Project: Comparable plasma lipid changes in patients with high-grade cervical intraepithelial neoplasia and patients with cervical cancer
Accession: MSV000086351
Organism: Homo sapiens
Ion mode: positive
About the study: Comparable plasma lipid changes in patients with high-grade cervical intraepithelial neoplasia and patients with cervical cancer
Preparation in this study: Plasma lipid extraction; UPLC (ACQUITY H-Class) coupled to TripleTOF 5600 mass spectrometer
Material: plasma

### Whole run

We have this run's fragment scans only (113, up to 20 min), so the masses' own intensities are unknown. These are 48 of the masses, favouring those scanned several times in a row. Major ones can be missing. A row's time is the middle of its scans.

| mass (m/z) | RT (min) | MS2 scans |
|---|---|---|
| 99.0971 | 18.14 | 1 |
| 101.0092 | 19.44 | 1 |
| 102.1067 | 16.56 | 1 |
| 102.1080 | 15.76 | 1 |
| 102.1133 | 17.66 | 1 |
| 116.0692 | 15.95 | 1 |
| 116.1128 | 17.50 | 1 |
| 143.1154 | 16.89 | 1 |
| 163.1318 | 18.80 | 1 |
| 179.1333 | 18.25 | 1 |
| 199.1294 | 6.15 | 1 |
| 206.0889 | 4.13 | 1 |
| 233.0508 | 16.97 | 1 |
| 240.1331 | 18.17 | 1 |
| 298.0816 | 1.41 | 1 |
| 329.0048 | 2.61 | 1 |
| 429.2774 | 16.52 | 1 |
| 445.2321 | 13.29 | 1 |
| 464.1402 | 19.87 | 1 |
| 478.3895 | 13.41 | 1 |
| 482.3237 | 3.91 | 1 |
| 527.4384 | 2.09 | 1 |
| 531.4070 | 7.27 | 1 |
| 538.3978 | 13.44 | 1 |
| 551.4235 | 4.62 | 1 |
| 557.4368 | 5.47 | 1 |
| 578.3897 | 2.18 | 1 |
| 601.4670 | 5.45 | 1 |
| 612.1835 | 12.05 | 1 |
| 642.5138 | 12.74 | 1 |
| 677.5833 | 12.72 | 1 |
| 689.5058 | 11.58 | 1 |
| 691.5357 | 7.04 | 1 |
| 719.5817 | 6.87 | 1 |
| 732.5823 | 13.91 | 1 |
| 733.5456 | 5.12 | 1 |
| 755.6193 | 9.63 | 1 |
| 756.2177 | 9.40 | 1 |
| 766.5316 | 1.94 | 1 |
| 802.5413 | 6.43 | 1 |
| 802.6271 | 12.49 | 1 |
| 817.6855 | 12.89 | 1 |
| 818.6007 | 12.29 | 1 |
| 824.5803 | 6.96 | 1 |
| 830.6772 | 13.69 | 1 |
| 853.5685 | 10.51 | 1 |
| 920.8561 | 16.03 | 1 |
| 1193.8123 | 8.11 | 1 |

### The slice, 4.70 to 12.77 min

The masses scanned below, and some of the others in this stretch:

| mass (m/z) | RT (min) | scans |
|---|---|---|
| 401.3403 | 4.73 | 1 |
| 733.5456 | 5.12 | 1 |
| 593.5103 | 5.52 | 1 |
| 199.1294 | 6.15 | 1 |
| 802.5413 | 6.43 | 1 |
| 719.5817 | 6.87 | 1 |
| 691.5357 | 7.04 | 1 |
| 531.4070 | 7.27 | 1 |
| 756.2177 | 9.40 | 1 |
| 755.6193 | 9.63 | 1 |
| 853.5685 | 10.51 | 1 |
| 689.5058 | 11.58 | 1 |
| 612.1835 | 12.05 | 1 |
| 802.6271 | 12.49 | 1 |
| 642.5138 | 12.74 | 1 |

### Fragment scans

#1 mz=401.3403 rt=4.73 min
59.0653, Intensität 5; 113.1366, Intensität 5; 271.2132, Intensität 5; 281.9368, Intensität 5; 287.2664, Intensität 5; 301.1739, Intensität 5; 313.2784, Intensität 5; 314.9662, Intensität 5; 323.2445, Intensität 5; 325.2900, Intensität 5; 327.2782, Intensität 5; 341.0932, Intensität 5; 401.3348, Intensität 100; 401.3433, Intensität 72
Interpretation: Ion formula probably C27H45O2+. This scan alone may not settle the call.

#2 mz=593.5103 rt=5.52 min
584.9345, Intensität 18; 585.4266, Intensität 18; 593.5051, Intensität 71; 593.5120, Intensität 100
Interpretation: Likely inorganic or metal-containing ion. This scan alone may not settle the call.

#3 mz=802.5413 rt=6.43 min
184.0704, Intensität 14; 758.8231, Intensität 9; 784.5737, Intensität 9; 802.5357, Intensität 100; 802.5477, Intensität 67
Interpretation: Ion formula probably C46H77NO8P+.

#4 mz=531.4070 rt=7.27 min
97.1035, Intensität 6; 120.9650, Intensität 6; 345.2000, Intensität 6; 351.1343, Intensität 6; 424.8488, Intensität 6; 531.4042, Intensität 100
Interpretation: Ion formula probably C30H59O5S+. This scan alone may not settle the call.

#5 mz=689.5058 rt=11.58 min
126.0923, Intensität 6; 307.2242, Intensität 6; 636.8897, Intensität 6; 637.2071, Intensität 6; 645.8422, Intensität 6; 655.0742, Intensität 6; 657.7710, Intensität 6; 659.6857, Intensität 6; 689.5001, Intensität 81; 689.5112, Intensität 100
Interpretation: Ion formula probably C43H70NaO5+. Another ion of the same compound would help confirm this.

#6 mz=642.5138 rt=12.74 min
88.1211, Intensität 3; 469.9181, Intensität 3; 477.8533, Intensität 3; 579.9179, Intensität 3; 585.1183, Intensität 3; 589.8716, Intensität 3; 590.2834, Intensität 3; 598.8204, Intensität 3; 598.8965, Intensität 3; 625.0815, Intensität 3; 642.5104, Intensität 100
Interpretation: Likely inorganic or metal-containing ion.

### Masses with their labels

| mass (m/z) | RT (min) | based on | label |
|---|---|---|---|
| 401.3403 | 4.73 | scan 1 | tentatively C27H45O2+ |
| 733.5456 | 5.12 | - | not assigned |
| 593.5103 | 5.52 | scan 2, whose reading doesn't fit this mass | not assigned |
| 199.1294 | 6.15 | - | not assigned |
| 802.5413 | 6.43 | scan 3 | tentatively C46H77NO8P+ |
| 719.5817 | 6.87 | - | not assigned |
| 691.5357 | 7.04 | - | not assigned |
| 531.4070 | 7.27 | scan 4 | tentatively C30H59O5S+ |
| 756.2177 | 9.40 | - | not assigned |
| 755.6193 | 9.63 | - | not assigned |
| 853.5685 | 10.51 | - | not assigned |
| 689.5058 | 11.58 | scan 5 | tentatively C43H70NaO5+ |
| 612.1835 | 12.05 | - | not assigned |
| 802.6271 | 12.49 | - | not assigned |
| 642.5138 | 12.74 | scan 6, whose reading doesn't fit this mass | not assigned |